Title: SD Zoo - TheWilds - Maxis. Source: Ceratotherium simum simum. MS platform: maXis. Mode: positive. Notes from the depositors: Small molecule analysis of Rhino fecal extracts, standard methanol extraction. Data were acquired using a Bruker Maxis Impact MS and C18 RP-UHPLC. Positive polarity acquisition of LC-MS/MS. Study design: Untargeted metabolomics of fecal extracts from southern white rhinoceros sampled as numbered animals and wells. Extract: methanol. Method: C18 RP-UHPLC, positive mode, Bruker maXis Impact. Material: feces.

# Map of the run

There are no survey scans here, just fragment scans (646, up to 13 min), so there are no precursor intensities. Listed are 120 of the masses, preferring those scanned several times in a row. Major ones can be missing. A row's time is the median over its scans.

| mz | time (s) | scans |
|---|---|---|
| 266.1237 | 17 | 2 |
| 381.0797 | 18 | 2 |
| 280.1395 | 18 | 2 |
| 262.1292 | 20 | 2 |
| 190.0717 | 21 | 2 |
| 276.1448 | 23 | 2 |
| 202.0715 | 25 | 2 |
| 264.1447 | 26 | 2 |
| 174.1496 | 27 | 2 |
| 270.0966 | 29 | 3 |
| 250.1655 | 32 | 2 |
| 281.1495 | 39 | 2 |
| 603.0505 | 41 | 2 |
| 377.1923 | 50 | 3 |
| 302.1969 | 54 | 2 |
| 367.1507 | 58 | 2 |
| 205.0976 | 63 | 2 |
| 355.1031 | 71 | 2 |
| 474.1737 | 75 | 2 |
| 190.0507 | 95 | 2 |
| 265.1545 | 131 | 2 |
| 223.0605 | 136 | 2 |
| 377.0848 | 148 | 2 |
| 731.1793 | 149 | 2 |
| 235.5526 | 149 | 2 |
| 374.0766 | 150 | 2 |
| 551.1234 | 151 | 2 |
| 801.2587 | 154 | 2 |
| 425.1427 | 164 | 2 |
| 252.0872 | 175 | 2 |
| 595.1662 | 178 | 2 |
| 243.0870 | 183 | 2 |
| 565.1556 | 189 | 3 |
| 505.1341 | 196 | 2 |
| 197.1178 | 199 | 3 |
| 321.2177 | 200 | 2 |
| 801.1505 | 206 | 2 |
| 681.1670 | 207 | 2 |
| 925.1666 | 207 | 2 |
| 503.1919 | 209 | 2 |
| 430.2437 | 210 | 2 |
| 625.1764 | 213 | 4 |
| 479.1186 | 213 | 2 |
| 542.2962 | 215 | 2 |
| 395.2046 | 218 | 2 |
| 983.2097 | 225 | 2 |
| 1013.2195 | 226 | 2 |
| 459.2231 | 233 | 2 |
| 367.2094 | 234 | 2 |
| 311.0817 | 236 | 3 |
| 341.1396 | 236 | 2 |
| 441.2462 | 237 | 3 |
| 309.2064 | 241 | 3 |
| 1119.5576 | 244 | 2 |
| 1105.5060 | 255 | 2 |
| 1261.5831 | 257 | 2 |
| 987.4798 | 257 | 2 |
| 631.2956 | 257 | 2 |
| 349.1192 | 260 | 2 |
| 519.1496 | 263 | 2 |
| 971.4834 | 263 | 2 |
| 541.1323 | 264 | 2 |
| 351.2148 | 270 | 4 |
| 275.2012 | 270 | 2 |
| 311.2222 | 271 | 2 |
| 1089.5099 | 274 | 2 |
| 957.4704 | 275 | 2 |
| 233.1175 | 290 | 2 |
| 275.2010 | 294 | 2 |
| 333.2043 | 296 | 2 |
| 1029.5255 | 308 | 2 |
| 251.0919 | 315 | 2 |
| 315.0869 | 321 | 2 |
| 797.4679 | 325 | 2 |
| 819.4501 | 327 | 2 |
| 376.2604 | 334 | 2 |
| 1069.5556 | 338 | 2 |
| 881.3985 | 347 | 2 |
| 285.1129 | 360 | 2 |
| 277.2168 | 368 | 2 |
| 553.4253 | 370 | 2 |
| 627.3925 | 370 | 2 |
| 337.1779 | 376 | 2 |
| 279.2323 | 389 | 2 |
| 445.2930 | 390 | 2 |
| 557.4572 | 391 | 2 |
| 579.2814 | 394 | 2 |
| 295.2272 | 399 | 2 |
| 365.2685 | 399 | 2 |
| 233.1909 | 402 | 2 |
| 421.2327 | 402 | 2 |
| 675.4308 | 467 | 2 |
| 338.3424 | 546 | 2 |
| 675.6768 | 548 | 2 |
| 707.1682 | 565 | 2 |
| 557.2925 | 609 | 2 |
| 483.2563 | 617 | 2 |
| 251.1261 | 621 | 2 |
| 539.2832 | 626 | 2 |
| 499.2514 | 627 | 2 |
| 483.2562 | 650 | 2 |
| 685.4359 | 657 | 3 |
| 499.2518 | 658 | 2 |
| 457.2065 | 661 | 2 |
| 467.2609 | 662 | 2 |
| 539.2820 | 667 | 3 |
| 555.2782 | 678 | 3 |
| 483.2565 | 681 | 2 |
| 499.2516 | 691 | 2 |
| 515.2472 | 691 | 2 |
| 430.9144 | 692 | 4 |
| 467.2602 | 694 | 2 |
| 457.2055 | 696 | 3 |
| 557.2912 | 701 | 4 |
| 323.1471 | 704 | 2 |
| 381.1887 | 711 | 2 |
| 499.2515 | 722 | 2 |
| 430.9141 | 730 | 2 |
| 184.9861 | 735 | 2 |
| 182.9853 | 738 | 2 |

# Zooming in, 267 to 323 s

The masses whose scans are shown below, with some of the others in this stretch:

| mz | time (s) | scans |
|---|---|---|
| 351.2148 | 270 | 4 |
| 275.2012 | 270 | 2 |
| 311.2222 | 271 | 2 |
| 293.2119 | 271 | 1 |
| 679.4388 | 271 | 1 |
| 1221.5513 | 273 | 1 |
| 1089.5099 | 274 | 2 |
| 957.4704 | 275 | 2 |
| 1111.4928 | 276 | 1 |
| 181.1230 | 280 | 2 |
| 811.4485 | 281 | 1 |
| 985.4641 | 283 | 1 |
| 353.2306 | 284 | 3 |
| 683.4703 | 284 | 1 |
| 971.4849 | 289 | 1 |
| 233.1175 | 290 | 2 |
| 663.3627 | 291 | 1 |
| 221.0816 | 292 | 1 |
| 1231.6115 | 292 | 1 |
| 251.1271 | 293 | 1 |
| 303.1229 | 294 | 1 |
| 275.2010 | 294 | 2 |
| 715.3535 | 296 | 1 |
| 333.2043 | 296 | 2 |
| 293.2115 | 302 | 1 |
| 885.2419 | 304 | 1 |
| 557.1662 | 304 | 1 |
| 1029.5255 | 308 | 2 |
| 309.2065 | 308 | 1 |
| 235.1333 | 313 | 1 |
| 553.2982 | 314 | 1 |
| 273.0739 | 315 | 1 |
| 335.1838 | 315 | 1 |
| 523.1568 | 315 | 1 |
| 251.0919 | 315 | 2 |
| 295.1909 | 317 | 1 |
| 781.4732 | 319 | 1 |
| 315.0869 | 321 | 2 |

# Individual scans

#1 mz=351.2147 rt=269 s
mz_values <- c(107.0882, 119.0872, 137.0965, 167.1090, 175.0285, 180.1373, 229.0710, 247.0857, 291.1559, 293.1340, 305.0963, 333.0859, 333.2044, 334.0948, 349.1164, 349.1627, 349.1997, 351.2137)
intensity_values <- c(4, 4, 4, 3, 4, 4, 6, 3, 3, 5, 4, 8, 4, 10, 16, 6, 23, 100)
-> Mass differences fit H2O to 333.2044.

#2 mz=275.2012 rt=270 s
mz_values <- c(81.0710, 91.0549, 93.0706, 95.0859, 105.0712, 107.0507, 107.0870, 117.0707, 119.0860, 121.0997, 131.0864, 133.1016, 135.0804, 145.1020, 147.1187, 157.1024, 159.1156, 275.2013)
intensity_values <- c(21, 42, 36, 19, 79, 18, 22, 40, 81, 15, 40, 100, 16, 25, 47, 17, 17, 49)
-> Ion formula C18H27O2+; adduct and structure open. Confidence 1.00. Likely class: Fatty Acyls. Possibly formed in the source.
Peaks: 81.0710 = C6H9+ | 91.0549 = C7H7+ | 93.0706 = C7H9+ | 95.0859 = C7H11+ | 105.0712 = C8H9+ | 107.0507 = C7H7O+ | 107.0870 = C8H11+ | 117.0707 = C9H9+ | 119.0860 = C9H11+ | 131.0864 = C10H11+ | 133.1016 = C10H13+ | 135.0804 = C9H11O+ | 145.1020 = C11H13+ | 147.1187 = C11H15+ | 157.1024 = C12H13+ | 275.2013 = precursor

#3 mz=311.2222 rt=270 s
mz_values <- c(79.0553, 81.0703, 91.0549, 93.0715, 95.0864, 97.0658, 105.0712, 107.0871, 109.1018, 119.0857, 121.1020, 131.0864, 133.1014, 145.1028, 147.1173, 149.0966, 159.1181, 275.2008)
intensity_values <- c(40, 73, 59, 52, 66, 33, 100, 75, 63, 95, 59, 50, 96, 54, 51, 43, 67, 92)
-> Ion formula C18H31O4+; adduct and structure open. Confidence 1.00. Likely class: Fatty Acyls.
Peaks: 79.0553 = C6H7+ | 81.0703 = C6H9+ | 91.0549 = C7H7+ | 95.0864 = C7H11+ | 97.0658 = C6H9O+ | 105.0712 = C8H9+ | 107.0871 = C8H11+ | 109.1018 = C8H13+ | 119.0857 = C9H11+ | 121.1020 = C9H13+ | 131.0864 = C10H11+ | 133.1014 = C10H13+ | 145.1028 = C11H13+ | 147.1173 = C11H15+ | 149.0966 = C10H13O+ | 159.1181 = C12H15+

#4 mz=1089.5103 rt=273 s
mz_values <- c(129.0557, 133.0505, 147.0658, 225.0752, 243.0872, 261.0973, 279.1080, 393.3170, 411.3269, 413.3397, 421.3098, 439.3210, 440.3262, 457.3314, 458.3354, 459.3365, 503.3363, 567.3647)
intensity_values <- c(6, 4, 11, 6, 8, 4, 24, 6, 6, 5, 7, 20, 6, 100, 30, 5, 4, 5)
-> Ion formula C52H81O24+; adduct and structure open. This scan alone may not settle the call.

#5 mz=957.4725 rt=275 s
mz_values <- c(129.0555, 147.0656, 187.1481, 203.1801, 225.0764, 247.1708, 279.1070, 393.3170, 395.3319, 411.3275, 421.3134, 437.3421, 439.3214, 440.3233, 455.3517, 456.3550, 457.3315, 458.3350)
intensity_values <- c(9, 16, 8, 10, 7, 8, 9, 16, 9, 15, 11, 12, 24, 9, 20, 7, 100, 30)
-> Ion formula C47H73O20+; adduct and structure open.

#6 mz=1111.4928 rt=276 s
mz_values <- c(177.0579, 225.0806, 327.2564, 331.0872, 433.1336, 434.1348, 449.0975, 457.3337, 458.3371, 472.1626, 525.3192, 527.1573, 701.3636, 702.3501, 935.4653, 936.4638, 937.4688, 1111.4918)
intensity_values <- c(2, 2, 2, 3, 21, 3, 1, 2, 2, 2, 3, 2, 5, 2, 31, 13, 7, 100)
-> Mass differences fit C6H8O6 to 935.4653. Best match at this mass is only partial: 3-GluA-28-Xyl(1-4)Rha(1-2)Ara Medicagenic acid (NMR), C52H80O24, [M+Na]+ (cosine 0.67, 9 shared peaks).

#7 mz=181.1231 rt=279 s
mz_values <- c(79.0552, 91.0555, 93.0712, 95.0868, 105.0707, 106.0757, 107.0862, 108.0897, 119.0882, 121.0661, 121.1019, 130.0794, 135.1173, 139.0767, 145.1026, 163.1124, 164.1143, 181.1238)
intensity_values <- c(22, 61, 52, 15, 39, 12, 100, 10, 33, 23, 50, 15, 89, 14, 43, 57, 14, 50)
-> [M+H]+ of C11H16O2, probably Dihydroactinidiolide, CC1(C)CCCC2(C)OC(=O)C=C12. Confidence 0.80. Likely class: Benzofurans.
Candidates for C11H16O2 [M+H]+, with the chance of each: Dihydroactinidiolide, CC1(C)CCCC2(C)OC(=O)C=C12 (80%) | other (20%)
Peaks: 79.0552 = C6H7+ | 91.0555 = C7H7+ loss of C4H10O2 | 93.0712 = C7H9+ loss of C4H8O2 | 95.0868 = C7H11+ loss of C4H6O2 | 105.0707 = C8H9+ loss of C3H8O2 | 107.0862 = C8H11+ loss of C3H6O2 | 121.0661 = C8H9O+ loss of C3H8O | 121.1019 = C9H13+ loss of C2H4O2 | 130.0794 = C10H10+• | 135.1173 = C10H15+ loss of CH2O2 | 139.0767 = C8H11O2+ loss of C3H6 | 145.1026 = C11H13+ loss of 2 H2O | 163.1124 = C11H15O+ loss of H2O | 181.1238 = precursor

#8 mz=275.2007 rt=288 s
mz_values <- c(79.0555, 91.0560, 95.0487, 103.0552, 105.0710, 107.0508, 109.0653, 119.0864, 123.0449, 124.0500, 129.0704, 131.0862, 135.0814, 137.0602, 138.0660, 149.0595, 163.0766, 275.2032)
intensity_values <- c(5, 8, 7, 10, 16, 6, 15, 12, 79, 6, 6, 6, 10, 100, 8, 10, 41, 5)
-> Ion formula C18H27O2+; adduct and structure open. Confidence 0.98.
Peaks: 79.0555 = C6H7+ | 103.0552 = C8H7+ | 105.0710 = C8H9+ | 107.0508 = C7H7O+ | 109.0653 = C7H9O+ | 119.0864 = C9H11+ | 123.0449 = C7H7O2+ | 129.0704 = C10H9+ | 131.0862 = C10H11+ | 135.0814 = C9H11O+ | 137.0602 = C8H9O2+ | 163.0766 = C10H11O2+ | 275.2032 = precursor

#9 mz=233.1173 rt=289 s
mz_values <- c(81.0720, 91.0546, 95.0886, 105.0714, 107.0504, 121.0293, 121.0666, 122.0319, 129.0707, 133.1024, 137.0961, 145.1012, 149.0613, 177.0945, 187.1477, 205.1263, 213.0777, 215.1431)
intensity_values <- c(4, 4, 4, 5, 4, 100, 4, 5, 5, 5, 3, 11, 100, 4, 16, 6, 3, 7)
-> Ion formula C14H17O3+; adduct and structure open. Confidence 0.99.
Peaks: 105.0714 = C8H9+ | 121.0293 = C7H5O2+ | 129.0707 = C10H9+ | 133.1024 = C10H13+ | 145.1012 = C11H13+ loss of C3H4O3 | 149.0613 = C9H9O2+ loss of C5H8O

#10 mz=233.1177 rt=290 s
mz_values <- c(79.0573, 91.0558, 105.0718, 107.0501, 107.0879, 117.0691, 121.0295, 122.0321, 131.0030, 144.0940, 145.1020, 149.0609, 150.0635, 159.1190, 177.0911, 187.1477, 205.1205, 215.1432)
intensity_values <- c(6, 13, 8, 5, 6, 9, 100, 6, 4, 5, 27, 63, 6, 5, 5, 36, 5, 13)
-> Ion formula C14H17O3+; adduct and structure open. Confidence 0.99.
Peaks: 107.0501 = C7H7O+ | 121.0295 = C7H5O2+ | 145.1020 = C11H13+ loss of C3H4O3 | 149.0609 = C9H9O2+ loss of C5H8O | 177.0911 = C11H13O2+ loss of C3H4O

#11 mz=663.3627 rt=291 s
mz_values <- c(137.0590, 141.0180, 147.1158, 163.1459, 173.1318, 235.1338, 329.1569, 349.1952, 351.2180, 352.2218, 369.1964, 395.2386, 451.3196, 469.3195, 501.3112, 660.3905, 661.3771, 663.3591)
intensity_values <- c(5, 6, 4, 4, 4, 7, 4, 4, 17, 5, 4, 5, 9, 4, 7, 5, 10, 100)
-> Mass differences fit C6H10O5 to 501.3112.

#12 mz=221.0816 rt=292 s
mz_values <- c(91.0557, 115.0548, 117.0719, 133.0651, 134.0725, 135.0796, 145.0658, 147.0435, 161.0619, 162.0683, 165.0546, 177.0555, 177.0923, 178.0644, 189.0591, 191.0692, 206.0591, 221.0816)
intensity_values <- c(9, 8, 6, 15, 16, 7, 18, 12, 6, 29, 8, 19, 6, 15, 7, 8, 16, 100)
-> Ion formula C12H13O4+; adduct and structure open. Confidence 1.00.
Peaks: 91.0557 = C7H7+ | 115.0548 = C9H7+ | 133.0651 = C9H9O+ loss of C3H4O3 | 134.0725 = C9H10O+• | 145.0658 = C10H9O+ loss of C2H4O3 | 162.0683 = C10H10O2+• | 177.0555 = C10H9O3+ loss of C2H4O | 177.0923 = C11H13O2+ loss of CO2 | 178.0644 = C10H10O3+• | 206.0591 = C11H10O4+• | 221.0816 = precursor

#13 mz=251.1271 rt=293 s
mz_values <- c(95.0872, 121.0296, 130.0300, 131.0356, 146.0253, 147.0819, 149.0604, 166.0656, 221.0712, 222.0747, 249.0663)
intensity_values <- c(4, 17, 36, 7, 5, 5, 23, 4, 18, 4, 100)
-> Ion formula probably C14H19O4+. This ion alone may not settle the call. Much of the strong signal is not assigned to this ion.

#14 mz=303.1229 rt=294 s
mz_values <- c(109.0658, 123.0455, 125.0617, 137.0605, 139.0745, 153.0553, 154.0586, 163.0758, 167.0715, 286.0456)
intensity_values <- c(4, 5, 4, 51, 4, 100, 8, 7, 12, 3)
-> Likely formula C17H18O5 ([M+H]+, ion C17H19O5+). Confidence 0.93.
Candidates for C17H18O5 [M+H]+, with the chance of each: COc1ccc(C2COc3cc(O)cc(OC)c3C2)c(O)c1 (23%) | 8,2'-dihydroxy-7,4'-dimethoxyisoflavan, COc1ccc(C2COc3c(ccc(OC)c3O)C2)c(O)c1 (9%) | Afzelechin 5,4'-dimethyl ether, COc1ccc(C2Oc3cc(O)cc(OC)c3CC2O)cc1 (8%) | 2',7-Dihydroxy-4',6-dimethoxyisoflavan, COc1ccc(C2COc3cc(O)c(OC)cc3C2)c(O)c1 (5%) | COc1ccc(C2COc3c(ccc(O)c3OC)C2)c(O)c1 (5%) | other (50%)
Peaks: 123.0455 = C7H7O2+ | 137.0605 = C8H9O2+ | 153.0553 = C8H9O3+ | 163.0758 = C10H11O2+ | 167.0715 = C9H11O3+

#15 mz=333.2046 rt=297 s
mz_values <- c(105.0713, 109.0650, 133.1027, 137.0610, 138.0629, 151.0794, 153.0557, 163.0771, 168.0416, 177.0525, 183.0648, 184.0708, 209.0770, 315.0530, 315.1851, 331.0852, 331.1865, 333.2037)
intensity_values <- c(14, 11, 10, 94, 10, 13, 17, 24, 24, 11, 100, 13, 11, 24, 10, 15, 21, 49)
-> Ion formula probably C18H30NaO4+. Confidence 0.54.
Peaks: 105.0713 = C8H9+ | 109.0650 = C7H9O+ | 133.1027 = C10H13+ | 137.0610 = C8H9O2+ | 153.0557 = C8H9O3+ | 163.0771 = C10H11O2+ | 177.0525 = C8H10NaO3+ | 183.0648 = C7H12NaO4+ | 333.2037 = precursor

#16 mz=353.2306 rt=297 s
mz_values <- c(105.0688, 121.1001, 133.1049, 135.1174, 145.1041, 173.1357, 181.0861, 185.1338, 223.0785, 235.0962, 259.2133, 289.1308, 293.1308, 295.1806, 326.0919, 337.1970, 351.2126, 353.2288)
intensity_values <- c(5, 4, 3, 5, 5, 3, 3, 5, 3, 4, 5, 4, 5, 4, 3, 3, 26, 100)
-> By mass alone: 135.1174 C10H15+.

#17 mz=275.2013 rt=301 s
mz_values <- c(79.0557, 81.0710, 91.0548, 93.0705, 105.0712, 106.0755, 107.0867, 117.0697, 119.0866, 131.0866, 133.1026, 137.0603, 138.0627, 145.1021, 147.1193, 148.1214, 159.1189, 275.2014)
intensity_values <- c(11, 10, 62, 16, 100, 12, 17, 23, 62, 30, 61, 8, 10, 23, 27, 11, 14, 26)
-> Ion formula C18H27O2+; adduct and structure open. Confidence 1.00. Likely class: Fatty Acyls.
Peaks: 79.0557 = C6H7+ | 81.0710 = C6H9+ | 91.0548 = C7H7+ | 93.0705 = C7H9+ | 105.0712 = C8H9+ | 107.0867 = C8H11+ | 117.0697 = C9H9+ | 119.0866 = C9H11+ | 131.0866 = C10H11+ | 133.1026 = C10H13+ | 137.0603 = C8H9O2+ | 145.1021 = C11H13+ | 275.2014 = precursor

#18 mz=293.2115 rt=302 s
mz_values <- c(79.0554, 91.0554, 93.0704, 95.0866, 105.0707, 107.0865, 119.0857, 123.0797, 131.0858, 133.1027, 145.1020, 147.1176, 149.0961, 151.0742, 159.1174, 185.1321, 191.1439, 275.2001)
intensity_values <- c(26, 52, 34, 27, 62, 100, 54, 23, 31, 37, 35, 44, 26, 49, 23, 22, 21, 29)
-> Likely formula C18H28O3 ([M+H]+, ion C18H29O3+). Confidence 0.74.
Peaks: 79.0554 = C6H7+ | 91.0554 = C7H7+ | 93.0704 = C7H9+ | 95.0866 = C7H11+ | 105.0707 = C8H9+ | 107.0865 = C8H11+ | 119.0857 = C9H11+ | 131.0858 = C10H11+ | 133.1027 = C10H13+ | 145.1020 = C11H13+ | 147.1176 = C11H15+ | 149.0961 = C10H13O+ | 159.1174 = C12H15+ | 191.1439 = C13H19O+

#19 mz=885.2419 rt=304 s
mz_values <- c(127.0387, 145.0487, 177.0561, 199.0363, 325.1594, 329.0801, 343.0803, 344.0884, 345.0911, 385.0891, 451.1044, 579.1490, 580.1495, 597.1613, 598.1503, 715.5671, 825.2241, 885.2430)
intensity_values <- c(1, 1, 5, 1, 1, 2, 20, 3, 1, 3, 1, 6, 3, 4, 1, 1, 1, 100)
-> [M+Na]+ of C40H46O21: COc1cc(C=CC(=O)OCC2OC(COC(C)=O)(OC3OC(COC(C)=O)C(OC(C)=O)C(O)C3OC(C)=O)C(OC(=O)C=Cc3ccc(O)c(OC)c3)C2O)ccc1O, or an isomer much like it. Confidence 0.93. Likely class: Carboxylic acids and derivatives.
Candidates for C40H46O21 [M+Na]+, with the chance of each: COc1cc(C=CC(=O)OCC2OC(COC(C)=O)(OC3OC(COC(C)=O)C(OC(C)=O)C(O)C3OC(C)=O)C(OC(=O)C=Cc3ccc(O)c(OC)c3)C2O)ccc1O (17%) | COc1cc(C=CC(=O)OCC2OC(COC(C)=O)(OC3OC(COC(C)=O)C(O)C(OC(C)=O)C3OC(C)=O)C(OC(=O)C=Cc3ccc(O)c(OC)c3)C2O)ccc1O (10%) | COc1cc(C=CC(=O)OCC2OC(COC(C)=O)(OC3OC(COC(C)=O)C(OC(C)=O)C(OC(C)=O)C3O)C(OC(=O)C=Cc3ccc(O)c(OC)c3)C2O)ccc1O (6%) | COc1cc(C=CC(=O)OCC2OC(CO)(OC3OC(COC(C)=O)C(OC(C)=O)C(O)C3OC(C)=O)C(OC(=O)C=Cc3ccc(OC(C)=O)c(OC)c3)C2O)ccc1O (in silico) (4%) | other (63%)
Peaks: 145.0487 = C4H10NaO4+ | 177.0561 = C10H9O3+ | 329.0801 = C19H14NaO4+ | 343.0803 = C16H16NaO7+ | 344.0884 = C16H17NaO7+• | 579.1490 = C28H28NaO12+ | 825.2241 = C38H42NaO19+ loss of C2H4O2 | 885.2430 = precursor

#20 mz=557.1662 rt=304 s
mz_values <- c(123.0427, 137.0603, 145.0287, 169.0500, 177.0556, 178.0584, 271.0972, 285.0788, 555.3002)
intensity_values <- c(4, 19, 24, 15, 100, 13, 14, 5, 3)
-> Ion formula C28H29O12+; adduct and structure open. Confidence 0.91.
Peaks: 137.0603 = C8H9O2+ | 145.0287 = C9H5O2+ | 169.0500 = C8H9O4+ | 177.0556 = C10H9O3+ | 271.0972 = C16H15O4+ | 285.0788 = C16H13O5+

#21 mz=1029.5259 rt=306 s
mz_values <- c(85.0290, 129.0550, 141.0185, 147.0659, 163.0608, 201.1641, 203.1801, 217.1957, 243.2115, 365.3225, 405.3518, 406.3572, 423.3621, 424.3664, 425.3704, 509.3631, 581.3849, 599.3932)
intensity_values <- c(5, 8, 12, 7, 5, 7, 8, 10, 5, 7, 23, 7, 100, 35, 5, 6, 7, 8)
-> Ion formula C51H81O21+; adduct and structure open.

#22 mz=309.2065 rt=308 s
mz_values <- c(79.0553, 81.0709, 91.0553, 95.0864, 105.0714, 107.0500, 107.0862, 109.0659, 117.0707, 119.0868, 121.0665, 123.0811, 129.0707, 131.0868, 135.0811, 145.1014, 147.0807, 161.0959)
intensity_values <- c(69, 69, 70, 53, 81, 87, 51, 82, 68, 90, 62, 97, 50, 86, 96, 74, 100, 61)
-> Ion formula C18H29O4+; adduct and structure open. Confidence 1.00.
Peaks: 79.0553 = C6H7+ | 81.0709 = C6H9+ | 91.0553 = C7H7+ | 95.0864 = C7H11+ | 105.0714 = C8H9+ | 107.0500 = C7H7O+ | 107.0862 = C8H11+ | 109.0659 = C7H9O+ | 117.0707 = C9H9+ | 119.0868 = C9H11+ | 121.0665 = C8H9O+ | 123.0811 = C8H11O+ | 129.0707 = C10H9+ | 131.0868 = C10H11+ | 135.0811 = C9H11O+ | 145.1014 = C11H13+ | 147.0807 = C10H11O+

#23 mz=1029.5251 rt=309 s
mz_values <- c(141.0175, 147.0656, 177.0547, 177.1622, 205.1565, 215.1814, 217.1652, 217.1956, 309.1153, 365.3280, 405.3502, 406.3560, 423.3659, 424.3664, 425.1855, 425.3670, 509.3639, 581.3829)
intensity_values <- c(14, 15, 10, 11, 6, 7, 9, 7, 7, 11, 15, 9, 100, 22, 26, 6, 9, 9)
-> Tentatively 3-(4'O-Malonyl)Rha(1-2)Gal(1-2)GluA-Soyasaponenol B( NMR), CC1OC(OC2C(OC3C(OC4CCC5(C)C(CCC6(C)C5CC=C5C7CC(C)(C)CC(O)C7(C)CCC56C)C4(C)CO)OC(C(=O)O)C(O)C3O)OC(CO)C(O)C2O)C(O)C(O)C1OC(=O)CC(=O)O or a related isomer (C51H80O21, [M+H]+). This scan alone may not settle the call. Confidence 0.69.
Candidates for C51H80O21 [M+H]+, with the chance of each: 3-(4'O-Malonyl)Rha(1-2)Gal(1-2)GluA-Soyasaponenol B( NMR), CC1OC(OC2C(OC3C(OC4CCC5(C)C(CCC6(C)C5CC=C5C7CC(C)(C)CC(O)C7(C)CCC56C)C4(C)CO)OC(C(=O)O)C(O)C3O)OC(CO)C(O)C2O)C(O)C(O)C1OC(=O)CC(=O)O (15%) | Pisumsaponin I, CC1OC(OC2C(OC3C(OC4CCC5(C)C(CCC6(C)C5CC=C5C7CC(C)(C)CC(OC(=O)CC(=O)O)C7(C)CCC56C)C4(C)CO)OC(C(=O)O)C(O)C3O)OC(CO)C(O)C2O)C(O)C(O)C1O (11%) | other (74%)
Peaks: 147.0656 = C6H11O4+ | 177.0547 = C10H9O3+ | 215.1814 = C16H23+ | 217.1956 = C16H25+ | 309.1153 = C19H17O4+ | 423.3659 = C30H47O+ | 509.3639 = C33H49O4+

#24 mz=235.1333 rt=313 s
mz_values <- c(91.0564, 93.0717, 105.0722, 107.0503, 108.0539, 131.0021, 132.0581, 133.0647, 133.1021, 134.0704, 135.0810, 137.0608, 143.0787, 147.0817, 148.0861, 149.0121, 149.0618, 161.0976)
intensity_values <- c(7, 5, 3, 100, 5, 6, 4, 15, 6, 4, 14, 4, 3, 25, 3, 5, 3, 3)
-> Ion formula C14H19O3+; adduct and structure open. This scan alone may not settle the call. Confidence 0.98.
Peaks: 107.0503 = C7H7O+ | 133.0647 = C9H9O+ | 133.1021 = C10H13+ | 135.0810 = C9H11O+ | 147.0817 = C10H11O+ loss of C4H8O2

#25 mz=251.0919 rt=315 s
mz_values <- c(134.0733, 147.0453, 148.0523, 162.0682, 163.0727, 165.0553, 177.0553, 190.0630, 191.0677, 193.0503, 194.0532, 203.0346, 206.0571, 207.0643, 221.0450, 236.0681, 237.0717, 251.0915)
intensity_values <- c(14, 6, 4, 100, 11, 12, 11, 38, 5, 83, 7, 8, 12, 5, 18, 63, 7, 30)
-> Likely formula C13H14O5 ([M+H]+, ion C13H15O5+). Confidence 0.99. Likely class: Coumarins and derivatives.
Peaks: 134.0733 = C9H10O+• | 147.0453 = C9H7O2+ | 162.0682 = C10H10O2+• | 165.0553 = C9H9O3+ loss of C4H6O2 | 177.0553 = C10H9O3+ loss of C3H6O2 | 190.0630 = C11H10O3+• | 193.0503 = C10H9O4+ loss of C3H6O | 203.0346 = C11H7O4+ | 221.0450 = C11H9O5+ loss of C2H6 | 251.0915 = precursor

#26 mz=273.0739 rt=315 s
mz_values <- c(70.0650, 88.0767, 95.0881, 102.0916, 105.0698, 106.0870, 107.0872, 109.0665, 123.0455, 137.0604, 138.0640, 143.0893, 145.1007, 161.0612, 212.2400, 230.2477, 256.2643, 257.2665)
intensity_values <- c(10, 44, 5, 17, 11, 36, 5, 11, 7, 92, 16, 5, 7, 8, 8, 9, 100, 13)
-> Comes out with scan 25, and the two masses fit one molecule, C13H14O5, as [M+H]+ there and [M+Na]+ here. So this ion is probably C13H14NaO5+.

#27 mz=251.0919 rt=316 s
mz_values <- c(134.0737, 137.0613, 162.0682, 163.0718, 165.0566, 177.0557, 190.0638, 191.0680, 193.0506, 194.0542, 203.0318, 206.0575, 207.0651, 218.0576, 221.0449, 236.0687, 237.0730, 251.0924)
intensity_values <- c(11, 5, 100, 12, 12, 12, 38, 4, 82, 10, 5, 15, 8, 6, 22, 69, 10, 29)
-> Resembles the [M+H]+ spectrum of 6,7,8-trimethoxychromen-2-one (COc1cc2ccc(=O)oc2c(OC)c1OC, m/z 237.0757); the precursor differs by +CH2. Likely C13H14O5, observed as [M+H]+. Treat the relationship as a lead only.
Peaks: 134.0737 = C9H10O+• | 137.0613 = C8H9O2+ | 162.0682 = C10H10O2+• | 165.0566 = C9H9O3+ loss of C4H6O2 | 177.0557 = C10H9O3+ loss of C3H6O2 | 190.0638 = C11H10O3+• | 193.0506 = C10H9O4+ loss of C3H6O | 221.0449 = C11H9O5+ loss of C2H6 | 236.0687 = C12H12O5+• | 251.0924 = precursor

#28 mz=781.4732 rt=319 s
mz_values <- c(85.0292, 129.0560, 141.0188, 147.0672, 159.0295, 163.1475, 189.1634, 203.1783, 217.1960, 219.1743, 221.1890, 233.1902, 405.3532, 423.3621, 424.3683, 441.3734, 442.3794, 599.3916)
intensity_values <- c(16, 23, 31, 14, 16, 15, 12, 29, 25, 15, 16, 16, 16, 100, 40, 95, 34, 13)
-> Ion formula C42H69O13+; adduct and structure open. This scan alone may not settle the call.

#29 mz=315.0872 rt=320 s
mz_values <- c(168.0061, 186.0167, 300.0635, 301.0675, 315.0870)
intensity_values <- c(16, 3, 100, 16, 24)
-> Neutral formula C17H14O6 ([M+H]+); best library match Pectolinarigenin, SMILES COc1ccc(-c2cc(=O)c3c(O)c(OC)c(O)cc3o2)cc1. The isomer Velutin (COc1cc(O)c2c(=O)cc(-c3ccc(O)c(OC)c3)oc2c1) fits about as well. Compound class: Phenylpropanoids and polyketides > Flavonoids.
Peaks: 168.0061 = C7H4O5+• | 300.0635 = C16H12O6+• | 315.0870 = precursor

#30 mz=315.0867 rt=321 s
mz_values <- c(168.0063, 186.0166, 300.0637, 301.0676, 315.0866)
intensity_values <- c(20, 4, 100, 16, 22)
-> Pectolinarigenin, C17H14O6, [M+H]+, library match (level 2). SMILES COc1ccc(-c2cc(=O)c3c(O)c(OC)c(O)cc3o2)cc1 The spectrum does not separate it from Velutin (COc1cc(O)c2c(=O)cc(-c3ccc(O)c(OC)c3)oc2c1). (Flavonoids).
Peaks: 168.0063 = C7H4O5+• | 300.0637 = C16H12O6+• | 315.0866 = precursor

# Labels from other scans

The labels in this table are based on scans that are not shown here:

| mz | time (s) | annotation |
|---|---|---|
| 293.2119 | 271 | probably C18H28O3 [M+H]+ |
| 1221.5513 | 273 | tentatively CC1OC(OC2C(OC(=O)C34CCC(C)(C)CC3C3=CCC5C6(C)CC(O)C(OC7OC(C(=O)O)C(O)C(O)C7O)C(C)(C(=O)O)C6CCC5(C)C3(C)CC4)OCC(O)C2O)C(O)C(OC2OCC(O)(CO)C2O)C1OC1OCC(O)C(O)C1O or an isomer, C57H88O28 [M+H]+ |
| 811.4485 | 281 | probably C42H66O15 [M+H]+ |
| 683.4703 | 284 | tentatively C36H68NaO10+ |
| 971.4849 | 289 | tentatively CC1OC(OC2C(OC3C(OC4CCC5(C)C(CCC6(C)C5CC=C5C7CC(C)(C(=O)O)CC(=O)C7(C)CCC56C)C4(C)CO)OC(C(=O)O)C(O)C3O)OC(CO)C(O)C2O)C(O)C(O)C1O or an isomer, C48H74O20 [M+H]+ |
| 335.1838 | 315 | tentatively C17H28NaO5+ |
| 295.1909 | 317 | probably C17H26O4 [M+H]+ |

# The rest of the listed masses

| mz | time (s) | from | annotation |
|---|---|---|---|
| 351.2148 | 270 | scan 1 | unassigned |
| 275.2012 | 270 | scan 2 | C18H27O2+ |
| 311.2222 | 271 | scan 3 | C18H31O4+ |
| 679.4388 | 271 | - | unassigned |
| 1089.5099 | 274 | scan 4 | probably C52H81O24+ |
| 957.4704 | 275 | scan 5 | probably C47H73O20+ |
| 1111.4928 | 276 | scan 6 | unassigned |
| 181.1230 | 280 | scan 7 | likely Dihydroactinidiolide, C11H16O2 [M+H]+ |
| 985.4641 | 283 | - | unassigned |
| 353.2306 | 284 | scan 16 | unassigned |
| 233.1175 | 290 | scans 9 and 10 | C14H17O3+ |
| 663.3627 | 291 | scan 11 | unassigned |
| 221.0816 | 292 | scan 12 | C12H13O4+ |
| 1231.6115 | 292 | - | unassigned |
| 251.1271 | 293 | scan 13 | tentatively C14H19O4+ (the spectrum may be mixed) |
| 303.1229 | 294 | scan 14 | probably C17H18O5 [M+H]+ |
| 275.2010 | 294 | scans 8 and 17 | C18H27O2+ |
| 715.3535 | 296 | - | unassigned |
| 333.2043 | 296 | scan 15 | tentatively C18H30NaO4+ |
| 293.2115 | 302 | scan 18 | probably C18H28O3 [M+H]+ |
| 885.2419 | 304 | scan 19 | COc1cc(C=CC(=O)OCC2OC(COC(C)=O)(OC3OC(COC(C)=O)C(OC(C)=O)C(O)C3OC(C)=O)C(OC(=O)C=Cc3ccc(O)c(OC)c3)C2O)ccc1O or an isomer, C40H46O21 [M+Na]+ |
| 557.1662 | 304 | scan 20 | C28H29O12+ |
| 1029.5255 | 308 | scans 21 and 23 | tentatively 3-(4'O-Malonyl)Rha(1-2)Gal(1-2)GluA-Soyasaponenol B( NMR) or an isomer, C51H80O21 [M+H]+ |
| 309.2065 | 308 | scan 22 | C18H29O4+ |
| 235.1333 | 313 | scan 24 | probably C14H19O3+ |
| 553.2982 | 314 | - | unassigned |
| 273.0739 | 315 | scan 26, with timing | probably [M+Na]+ of the molecule that gives 251.0919 (C13H14O5) |
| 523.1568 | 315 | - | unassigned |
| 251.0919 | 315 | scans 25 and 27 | probably C13H14O5 [M+H]+ |
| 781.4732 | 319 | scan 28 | probably C42H69O13+ |
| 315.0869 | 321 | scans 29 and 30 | putatively Pectolinarigenin or an isomer, C17H14O6 [M+H]+ |

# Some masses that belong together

- At 315 s, 2 masses probably come from one molecule, C13H14O5: 251.0919 [M+H]+ and 273.0739 [M+Na]+.